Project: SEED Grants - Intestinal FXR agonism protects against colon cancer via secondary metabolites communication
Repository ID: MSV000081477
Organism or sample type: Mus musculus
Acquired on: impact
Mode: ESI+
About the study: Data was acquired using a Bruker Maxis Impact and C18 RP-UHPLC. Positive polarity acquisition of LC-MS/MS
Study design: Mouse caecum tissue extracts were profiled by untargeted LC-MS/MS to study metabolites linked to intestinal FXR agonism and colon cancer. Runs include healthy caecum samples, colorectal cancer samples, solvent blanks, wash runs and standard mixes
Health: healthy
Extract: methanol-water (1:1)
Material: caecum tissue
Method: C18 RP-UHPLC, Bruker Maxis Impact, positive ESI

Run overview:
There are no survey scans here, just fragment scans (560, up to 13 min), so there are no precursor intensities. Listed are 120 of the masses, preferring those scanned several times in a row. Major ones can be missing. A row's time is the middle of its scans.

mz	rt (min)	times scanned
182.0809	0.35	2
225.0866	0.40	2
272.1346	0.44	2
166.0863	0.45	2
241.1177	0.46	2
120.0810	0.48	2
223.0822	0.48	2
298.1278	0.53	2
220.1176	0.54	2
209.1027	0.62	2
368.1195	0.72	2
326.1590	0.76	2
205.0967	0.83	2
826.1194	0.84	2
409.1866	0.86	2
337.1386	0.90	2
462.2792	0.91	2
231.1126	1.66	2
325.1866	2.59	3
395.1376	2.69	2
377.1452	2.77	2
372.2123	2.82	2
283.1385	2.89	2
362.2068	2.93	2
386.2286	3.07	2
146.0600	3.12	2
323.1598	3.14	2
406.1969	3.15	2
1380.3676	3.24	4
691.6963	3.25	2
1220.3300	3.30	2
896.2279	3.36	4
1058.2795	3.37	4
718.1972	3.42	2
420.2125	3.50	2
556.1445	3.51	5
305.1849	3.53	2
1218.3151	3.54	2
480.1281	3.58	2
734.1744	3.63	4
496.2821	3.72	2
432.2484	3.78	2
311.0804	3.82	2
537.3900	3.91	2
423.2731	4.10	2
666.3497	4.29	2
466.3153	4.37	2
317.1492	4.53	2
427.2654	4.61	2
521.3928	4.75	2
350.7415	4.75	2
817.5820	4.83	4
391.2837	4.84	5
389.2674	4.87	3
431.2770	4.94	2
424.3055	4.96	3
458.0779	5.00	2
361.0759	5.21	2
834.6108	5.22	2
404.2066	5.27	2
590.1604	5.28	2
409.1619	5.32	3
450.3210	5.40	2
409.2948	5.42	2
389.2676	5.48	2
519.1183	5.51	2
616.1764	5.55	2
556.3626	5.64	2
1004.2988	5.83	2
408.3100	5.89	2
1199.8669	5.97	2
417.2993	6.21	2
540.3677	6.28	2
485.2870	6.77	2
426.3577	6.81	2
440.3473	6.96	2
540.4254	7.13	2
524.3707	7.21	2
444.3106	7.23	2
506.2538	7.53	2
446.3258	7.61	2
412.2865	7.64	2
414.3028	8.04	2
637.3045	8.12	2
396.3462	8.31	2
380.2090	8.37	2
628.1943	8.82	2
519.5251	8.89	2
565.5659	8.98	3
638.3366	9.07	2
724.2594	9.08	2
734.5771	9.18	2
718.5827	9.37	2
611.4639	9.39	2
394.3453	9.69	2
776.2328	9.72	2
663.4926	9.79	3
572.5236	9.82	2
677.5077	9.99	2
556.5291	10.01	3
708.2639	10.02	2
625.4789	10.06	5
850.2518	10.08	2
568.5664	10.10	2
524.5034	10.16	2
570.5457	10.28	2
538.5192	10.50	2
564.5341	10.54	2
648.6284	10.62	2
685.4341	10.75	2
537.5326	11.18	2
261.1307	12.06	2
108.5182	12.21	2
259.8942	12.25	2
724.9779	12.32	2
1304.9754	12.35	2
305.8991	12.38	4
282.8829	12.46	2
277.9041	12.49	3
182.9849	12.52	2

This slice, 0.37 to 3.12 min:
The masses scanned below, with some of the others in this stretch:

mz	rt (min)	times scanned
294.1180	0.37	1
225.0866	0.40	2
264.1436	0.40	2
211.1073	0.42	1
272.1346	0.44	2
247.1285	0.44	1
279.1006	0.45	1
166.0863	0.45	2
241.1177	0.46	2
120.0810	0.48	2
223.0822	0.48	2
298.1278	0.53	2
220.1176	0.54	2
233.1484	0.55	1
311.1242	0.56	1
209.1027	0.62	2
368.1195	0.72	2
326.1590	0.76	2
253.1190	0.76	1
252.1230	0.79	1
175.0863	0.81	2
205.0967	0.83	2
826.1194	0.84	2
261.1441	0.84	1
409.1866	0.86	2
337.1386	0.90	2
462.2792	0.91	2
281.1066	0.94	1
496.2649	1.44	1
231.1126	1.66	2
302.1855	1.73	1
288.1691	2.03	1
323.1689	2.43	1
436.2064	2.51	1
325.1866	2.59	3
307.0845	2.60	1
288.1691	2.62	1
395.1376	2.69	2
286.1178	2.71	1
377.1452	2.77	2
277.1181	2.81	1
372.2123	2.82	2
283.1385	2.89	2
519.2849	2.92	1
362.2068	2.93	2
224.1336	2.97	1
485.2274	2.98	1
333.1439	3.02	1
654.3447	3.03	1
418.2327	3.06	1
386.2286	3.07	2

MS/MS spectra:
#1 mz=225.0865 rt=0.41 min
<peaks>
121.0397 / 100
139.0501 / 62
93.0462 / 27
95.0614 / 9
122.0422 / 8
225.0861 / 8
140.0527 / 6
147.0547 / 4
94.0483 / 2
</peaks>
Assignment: C10H13N2O4+; most likely C10H12N2O4 as [M+H]+. No structure assigned.
Candidates for C10H12N2O4 [M+H]+, with the chance of each: CC(CC(=O)O)OC(=O)C=Cc1c[nH]cn1 (in silico): 0.16; 3-[1-(1-acetyloxyethyl)imidazol-4-yl]prop-2-enoic acid, CC(=O)OC(C)n1cnc(C=CC(=O)O)c1: 0.07; O=C(O)CCCOC(=O)C=Cc1c[nH]cn1 (in silico): 0.03; not listed: 0.74

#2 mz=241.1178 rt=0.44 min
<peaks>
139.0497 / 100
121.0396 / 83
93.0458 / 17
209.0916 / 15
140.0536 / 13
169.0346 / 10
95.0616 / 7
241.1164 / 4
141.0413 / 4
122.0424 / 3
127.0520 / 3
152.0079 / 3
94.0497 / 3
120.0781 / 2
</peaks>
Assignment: C11H17N2O4+; most likely C11H16N2O4 as [M+H]+. No structure assigned.

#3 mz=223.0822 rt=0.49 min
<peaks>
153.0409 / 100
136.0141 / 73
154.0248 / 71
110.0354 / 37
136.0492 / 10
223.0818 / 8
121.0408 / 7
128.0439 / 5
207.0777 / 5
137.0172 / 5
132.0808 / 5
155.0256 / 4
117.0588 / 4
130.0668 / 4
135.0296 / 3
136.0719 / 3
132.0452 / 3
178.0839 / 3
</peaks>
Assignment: C9H11N4O3+; most likely C9H10N4O3 as [M+H]+. No structure assigned. Likely class: Imidazopyrimidines.

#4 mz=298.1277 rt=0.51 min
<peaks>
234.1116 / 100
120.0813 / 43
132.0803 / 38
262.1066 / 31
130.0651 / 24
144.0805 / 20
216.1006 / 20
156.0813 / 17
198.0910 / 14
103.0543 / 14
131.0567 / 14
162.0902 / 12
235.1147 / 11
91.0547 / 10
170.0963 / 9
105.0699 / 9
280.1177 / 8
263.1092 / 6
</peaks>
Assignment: C14H20NO6+; most likely C14H19NO6 as [M+H]+. No structure assigned. Likely class: Carboxylic acids and derivatives.
Candidates for C14H19NO6 [M+H]+, with the chance of each: O=C(O)C(Cc1ccccc1)NCC1(O)OCC(O)C1O: 0.28; O=CC(NC(Cc1ccccc1)C(=O)O)C(O)C(O)CO (in silico): 0.05; O=C(O)C(Cc1ccccc1)N=CC(O)C(O)C(O)CO (in silico): 0.03; not listed: 0.64

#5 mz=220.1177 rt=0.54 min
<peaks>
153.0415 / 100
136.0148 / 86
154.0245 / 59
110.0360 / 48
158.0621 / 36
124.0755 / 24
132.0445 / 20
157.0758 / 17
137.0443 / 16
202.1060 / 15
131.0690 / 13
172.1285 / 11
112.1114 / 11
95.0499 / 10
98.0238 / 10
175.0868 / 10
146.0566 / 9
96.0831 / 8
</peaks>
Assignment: Ion formula probably C9H18NO5+.

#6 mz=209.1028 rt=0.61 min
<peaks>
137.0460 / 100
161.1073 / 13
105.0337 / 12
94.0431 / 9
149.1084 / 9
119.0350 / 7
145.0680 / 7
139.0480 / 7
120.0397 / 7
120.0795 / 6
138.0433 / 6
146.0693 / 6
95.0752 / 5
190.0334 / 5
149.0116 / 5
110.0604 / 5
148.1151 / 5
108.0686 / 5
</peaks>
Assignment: C9H13N4O2+; most likely C9H12N4O2 as [M+H]+. No structure assigned.
Candidates for C9H12N4O2 [M+H]+, with the chance of each: OCCCCOc1ncnc2nc[nH]c12 (in silico): 0.06; CCC(O)COc1ncnc2nc[nH]c12 (in silico): 0.06; 9-(4-hydroxybutyl)-1H-purin-6-one, O=c1[nH]cnc2c1ncn2CCCCO: 0.05; not listed: 0.83

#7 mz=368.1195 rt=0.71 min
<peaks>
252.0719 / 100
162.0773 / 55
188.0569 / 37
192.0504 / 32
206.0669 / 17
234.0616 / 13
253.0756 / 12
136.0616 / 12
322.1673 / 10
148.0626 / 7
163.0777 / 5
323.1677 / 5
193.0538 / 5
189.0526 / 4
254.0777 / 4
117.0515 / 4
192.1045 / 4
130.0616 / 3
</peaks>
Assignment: C14H18N5O7+; most likely C14H17N5O7 as [M+H]+. No structure assigned. Likely class: Purine nucleosides.
Candidates for C14H17N5O7 [M+H]+, with the chance of each: O=C(O)CC(Nc1ncnc2c1ncn2C1CC(O)C(CO)O1)C(=O)O (in silico): 0.21; not listed: 0.79

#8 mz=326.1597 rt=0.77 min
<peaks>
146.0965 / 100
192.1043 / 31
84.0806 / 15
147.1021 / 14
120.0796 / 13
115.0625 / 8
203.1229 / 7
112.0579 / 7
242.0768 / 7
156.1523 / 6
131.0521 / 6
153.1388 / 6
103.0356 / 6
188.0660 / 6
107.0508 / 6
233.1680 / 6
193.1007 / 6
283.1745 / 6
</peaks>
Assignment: Neutral losses: C6H12O6 to 146.0965. Ion formula probably C16H24NO6+.

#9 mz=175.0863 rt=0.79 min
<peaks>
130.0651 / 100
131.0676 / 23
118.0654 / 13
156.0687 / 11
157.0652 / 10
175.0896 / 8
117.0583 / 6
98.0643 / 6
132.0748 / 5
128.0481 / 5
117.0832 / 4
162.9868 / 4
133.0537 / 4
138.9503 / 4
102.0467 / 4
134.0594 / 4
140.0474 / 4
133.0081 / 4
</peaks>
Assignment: Neutral losses: CH3NO to 130.0651. C10H11N2O+; most likely C10H10N2O as [M+H]+. No structure assigned. A better scan would help confirm this.
Candidates for C10H10N2O [M+H]+, with the chance of each: 2-amino-1-(1H-indol-3-yl)ethanone, NCC(=O)c1c[nH]c2ccccc12: 0.31; not listed: 0.69

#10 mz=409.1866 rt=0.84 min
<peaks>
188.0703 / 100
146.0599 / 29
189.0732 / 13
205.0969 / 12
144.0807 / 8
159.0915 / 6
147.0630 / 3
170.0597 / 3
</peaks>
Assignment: The ion is C22H25N4O4+. Likely class: Indoles and derivatives.

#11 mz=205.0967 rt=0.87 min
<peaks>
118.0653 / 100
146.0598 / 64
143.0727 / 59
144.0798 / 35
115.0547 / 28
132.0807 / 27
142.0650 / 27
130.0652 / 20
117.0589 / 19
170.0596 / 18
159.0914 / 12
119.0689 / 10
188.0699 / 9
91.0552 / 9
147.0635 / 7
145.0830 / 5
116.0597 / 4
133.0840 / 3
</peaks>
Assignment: [M+H]+ of Tryptophan (C11H12N2O2); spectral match. [nH]1cc(CC(N)C(=O)O)c2ccccc12. Class: Indoles and derivatives.

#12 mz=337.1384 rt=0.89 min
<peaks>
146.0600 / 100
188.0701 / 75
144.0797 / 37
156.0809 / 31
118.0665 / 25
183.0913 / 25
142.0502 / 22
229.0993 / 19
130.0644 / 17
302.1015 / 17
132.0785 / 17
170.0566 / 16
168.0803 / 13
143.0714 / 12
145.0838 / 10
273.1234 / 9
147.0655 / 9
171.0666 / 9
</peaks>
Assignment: C16H21N2O6+; most likely C16H20N2O6 as [M+H]+. No structure assigned.
Candidates for C16H20N2O6 [M+H]+, with the chance of each: NC(Cc1cn(C2OCC(O)C(O)C2O)c2ccccc12)C(=O)O: 0.11; NC(Cc1cn(C2OC(CO)C(O)C2O)c2ccccc12)C(=O)O (in silico): 0.09; O=C(O)C1Cc2c([nH]c3ccccc23)C(C(O)C(O)C(O)CO)N1: 0.08; NC(Cc1c(C2OCC(O)C(O)C2O)[nH]c2ccccc12)C(=O)O: 0.07; not listed: 0.65

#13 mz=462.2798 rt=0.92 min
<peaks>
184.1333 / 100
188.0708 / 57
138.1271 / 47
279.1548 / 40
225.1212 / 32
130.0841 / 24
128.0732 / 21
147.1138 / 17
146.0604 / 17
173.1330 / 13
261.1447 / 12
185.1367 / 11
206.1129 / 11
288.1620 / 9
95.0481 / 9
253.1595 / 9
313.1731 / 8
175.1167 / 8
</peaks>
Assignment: Small ions: 173.1330 C13H17+, 138.1271 C9H16N+.

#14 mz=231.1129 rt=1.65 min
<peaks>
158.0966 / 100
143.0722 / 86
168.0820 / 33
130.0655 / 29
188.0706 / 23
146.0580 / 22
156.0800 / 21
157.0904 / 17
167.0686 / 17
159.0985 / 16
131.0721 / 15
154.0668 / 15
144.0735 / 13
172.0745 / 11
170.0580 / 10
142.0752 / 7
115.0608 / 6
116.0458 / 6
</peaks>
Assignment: Neutral losses: C2H5NO2 to 156.0800. [M+H]+ of C13H14N2O2; probably Tetrahydroharman-3-carboxylic acid, CC1NC(C(=O)O)Cc2c1[nH]c1ccccc21 or a near isomer. Likely class: Harmala alkaloids.
Candidates for C13H14N2O2 [M+H]+, with the chance of each: Tetrahydroharman-3-carboxylic acid, CC1NC(C(=O)O)Cc2c1[nH]c1ccccc21: 0.49; not listed: 0.51

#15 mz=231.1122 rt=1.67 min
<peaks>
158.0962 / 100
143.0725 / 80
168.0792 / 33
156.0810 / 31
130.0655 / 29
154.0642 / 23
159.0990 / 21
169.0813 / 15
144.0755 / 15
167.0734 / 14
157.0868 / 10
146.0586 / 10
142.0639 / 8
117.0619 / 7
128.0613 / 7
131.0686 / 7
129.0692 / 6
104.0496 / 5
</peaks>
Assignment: Tetrahydroharman-3-carboxylic acid, CC1NC(C(=O)O)Cc2c1[nH]c1ccccc21 or a close isomer (C13H14N2O2, [M+H]+). Likely class: Harmala alkaloids.
Candidates for C13H14N2O2 [M+H]+, with the chance of each: Tetrahydroharman-3-carboxylic acid, CC1NC(C(=O)O)Cc2c1[nH]c1ccccc21: 0.47; CC1c2c([nH]c3ccccc23)CNC1C(=O)O: 0.04; not listed: 0.49

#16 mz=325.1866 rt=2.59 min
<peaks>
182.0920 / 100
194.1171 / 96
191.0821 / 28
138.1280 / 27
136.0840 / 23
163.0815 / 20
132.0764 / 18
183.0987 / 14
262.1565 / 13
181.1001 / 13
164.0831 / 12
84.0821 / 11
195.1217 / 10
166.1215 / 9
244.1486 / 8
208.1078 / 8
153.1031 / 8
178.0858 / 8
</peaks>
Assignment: Small ions: 138.1280 C9H16N+. Tentative formulas, best first: C15H25N4O4+ 0.24.

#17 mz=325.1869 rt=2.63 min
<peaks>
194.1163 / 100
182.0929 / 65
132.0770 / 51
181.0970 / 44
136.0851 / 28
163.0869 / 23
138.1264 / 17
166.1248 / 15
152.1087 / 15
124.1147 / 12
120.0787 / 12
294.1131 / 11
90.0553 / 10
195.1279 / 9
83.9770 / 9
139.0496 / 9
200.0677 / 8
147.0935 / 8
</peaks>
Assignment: Small ions: 139.0496 C6H7N2O2+, 90.0553 C3H8NO2+. Tentative formulas, best first: C15H25N4O4+ 0.10.

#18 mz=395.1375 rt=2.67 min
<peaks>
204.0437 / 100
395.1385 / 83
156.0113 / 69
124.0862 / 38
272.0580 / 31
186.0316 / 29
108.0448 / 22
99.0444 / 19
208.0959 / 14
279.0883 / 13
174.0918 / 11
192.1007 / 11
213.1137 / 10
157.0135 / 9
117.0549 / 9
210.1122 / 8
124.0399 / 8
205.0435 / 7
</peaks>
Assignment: C17H23N4O5S+; most likely C17H22N4O5S as [M+H]+. No structure assigned. Likely class: Benzene and substituted derivatives.
Candidates for C17H22N4O5S [M+H]+, with the chance of each: Cc1cc(C)nc(NS(=O)(=O)c2ccc(NC3CC(O)C(CO)O3)cc2)n1 (in silico): 0.17; not listed: 0.83

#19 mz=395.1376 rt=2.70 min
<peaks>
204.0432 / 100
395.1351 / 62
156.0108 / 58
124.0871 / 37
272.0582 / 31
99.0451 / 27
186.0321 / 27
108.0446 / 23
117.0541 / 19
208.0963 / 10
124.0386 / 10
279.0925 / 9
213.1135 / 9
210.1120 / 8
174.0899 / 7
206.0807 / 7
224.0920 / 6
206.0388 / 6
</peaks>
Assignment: Small ions: 117.0541 C5H9O3+, 108.0446 C6H6NO+. Tentative formulas, best first: C17H23N4O5S+ 0.41.

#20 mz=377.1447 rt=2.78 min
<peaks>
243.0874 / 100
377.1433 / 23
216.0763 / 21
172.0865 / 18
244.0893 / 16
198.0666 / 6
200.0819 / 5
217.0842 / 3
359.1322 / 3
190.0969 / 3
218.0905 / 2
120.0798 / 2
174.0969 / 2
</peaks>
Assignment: Level 3: C17H20N4O6 | [M+H]+ | Riboflavin or isomer | Cc1cc2nc3c(=O)[nH]c(=O)nc-3n(CC(O)C(O)C(O)CO)c2cc1C. (Organoheterocyclic compounds / Pteridines and derivatives)

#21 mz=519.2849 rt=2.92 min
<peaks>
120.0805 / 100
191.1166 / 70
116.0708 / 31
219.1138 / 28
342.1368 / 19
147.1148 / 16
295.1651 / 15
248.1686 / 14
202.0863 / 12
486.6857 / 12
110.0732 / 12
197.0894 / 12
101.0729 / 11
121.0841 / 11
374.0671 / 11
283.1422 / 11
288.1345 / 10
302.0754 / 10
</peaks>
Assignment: Small ions: 120.0805 C8H10N+, 116.0708 C5H10NO2+.

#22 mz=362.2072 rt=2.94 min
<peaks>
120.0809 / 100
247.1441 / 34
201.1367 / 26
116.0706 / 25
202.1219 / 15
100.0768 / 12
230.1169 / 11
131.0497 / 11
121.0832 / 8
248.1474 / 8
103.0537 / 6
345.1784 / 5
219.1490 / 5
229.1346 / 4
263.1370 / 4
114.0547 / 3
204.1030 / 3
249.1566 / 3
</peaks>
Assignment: Tentatively Val-Phe-Pro, CC(C)C(N)C(=O)NC(Cc1ccccc1)C(=O)N1CCCC1C(=O)O or a related isomer (C19H27N3O4, [M+H]+). Likely class: Carboxylic acids and derivatives.
Candidates for C19H27N3O4 [M+H]+, with the chance of each: Val-Phe-Pro, CC(C)C(N)C(=O)NC(Cc1ccccc1)C(=O)N1CCCC1C(=O)O: 0.07; Phe-Val-Pro, CC(C)C(NC(=O)C(N)Cc1ccccc1)C(=O)N1CCCC1C(=O)O: 0.05; not listed: 0.88

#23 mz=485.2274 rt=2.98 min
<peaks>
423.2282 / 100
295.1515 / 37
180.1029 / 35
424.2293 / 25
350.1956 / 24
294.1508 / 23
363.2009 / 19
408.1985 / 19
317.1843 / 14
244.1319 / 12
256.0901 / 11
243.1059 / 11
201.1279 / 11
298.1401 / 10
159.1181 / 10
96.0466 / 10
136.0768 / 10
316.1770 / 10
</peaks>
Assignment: Unassigned.

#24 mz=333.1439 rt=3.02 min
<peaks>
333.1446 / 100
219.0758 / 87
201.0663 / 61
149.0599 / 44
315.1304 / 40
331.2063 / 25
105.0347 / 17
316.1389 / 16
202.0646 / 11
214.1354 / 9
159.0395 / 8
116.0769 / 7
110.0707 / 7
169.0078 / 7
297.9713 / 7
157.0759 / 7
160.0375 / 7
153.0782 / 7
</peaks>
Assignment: Ion formula probably C17H21N2O5+.

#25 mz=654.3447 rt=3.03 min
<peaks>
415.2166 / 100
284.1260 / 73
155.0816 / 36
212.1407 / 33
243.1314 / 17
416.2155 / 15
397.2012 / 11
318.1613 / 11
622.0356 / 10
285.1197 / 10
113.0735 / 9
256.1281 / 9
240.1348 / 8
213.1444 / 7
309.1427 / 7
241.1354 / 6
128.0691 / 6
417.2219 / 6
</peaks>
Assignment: Small ions: 155.0816 C7H11N2O2+.

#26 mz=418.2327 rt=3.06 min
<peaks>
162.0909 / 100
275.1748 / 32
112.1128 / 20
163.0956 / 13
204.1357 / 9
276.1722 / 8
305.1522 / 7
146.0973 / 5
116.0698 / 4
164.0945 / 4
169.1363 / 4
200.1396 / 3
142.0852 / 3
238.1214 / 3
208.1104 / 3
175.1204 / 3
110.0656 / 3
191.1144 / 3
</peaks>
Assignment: C22H32N3O5+; most likely C22H31N3O5 as [M+H]+. No structure assigned. Likely class: Carboxylic acids and derivatives.

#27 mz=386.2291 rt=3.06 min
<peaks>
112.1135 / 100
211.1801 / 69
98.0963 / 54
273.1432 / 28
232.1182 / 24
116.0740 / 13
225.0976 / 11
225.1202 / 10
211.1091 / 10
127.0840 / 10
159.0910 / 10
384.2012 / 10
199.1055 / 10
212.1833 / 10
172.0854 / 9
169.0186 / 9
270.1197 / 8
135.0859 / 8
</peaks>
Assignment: Ion formula probably C18H32N3O6+. A better scan would help confirm this.

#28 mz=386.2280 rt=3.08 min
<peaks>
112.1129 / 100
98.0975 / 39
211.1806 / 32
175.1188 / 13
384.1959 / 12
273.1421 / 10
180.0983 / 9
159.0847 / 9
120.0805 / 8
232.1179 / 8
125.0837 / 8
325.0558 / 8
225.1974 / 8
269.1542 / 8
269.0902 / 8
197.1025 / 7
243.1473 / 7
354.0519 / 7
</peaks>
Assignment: Ion formula probably C18H32N3O6+. A better scan would help confirm this.

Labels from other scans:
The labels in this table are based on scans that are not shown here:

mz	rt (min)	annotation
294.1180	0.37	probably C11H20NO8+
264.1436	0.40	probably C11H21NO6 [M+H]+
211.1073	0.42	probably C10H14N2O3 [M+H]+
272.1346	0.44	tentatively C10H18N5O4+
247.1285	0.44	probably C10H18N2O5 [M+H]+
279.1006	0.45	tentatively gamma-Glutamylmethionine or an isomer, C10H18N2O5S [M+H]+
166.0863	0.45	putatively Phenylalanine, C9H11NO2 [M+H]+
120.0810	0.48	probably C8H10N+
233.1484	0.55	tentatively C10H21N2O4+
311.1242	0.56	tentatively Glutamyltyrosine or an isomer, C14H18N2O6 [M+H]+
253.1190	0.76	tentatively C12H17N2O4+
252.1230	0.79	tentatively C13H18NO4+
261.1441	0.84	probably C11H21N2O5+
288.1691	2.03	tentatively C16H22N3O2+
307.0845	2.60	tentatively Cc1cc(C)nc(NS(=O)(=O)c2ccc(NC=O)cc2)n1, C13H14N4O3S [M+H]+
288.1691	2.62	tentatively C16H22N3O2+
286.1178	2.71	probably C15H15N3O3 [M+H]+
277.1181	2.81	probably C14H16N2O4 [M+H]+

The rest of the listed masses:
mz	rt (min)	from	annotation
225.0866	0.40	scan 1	probably C10H12N2O4 [M+H]+
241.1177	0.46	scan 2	probably C11H16N2O4 [M+H]+
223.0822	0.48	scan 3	probably C9H10N4O3 [M+H]+
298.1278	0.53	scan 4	probably C14H19NO6 [M+H]+
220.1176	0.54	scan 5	tentatively C9H18NO5+
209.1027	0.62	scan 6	probably C9H12N4O2 [M+H]+
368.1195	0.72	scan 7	probably C14H17N5O7 [M+H]+
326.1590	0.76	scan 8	tentatively C16H24NO6+
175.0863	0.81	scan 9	probably C10H10N2O [M+H]+
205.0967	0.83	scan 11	putatively Tryptophan, C11H12N2O2 [M+H]+
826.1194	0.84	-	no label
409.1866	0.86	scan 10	C22H25N4O4+
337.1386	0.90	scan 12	probably C16H20N2O6 [M+H]+
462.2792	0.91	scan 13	no label
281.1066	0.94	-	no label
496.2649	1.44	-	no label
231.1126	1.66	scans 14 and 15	likely Tetrahydroharman-3-carboxylic acid or an isomer, C13H14N2O2 [M+H]+
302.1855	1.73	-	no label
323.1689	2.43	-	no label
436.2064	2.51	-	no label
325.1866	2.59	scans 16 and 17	no label
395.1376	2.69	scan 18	probably C17H22N4O5S [M+H]+
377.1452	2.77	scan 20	tentatively Riboflavin or an isomer, C17H20N4O6 [M+H]+
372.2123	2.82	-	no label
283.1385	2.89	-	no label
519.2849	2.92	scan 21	no label
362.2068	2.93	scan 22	tentatively Val-Phe-Pro or an isomer, C19H27N3O4 [M+H]+
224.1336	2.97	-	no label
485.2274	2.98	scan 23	no label
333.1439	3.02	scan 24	tentatively C17H21N2O5+
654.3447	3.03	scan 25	no label
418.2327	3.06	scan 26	probably C22H31N3O5 [M+H]+
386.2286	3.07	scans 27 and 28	tentatively C18H32N3O6+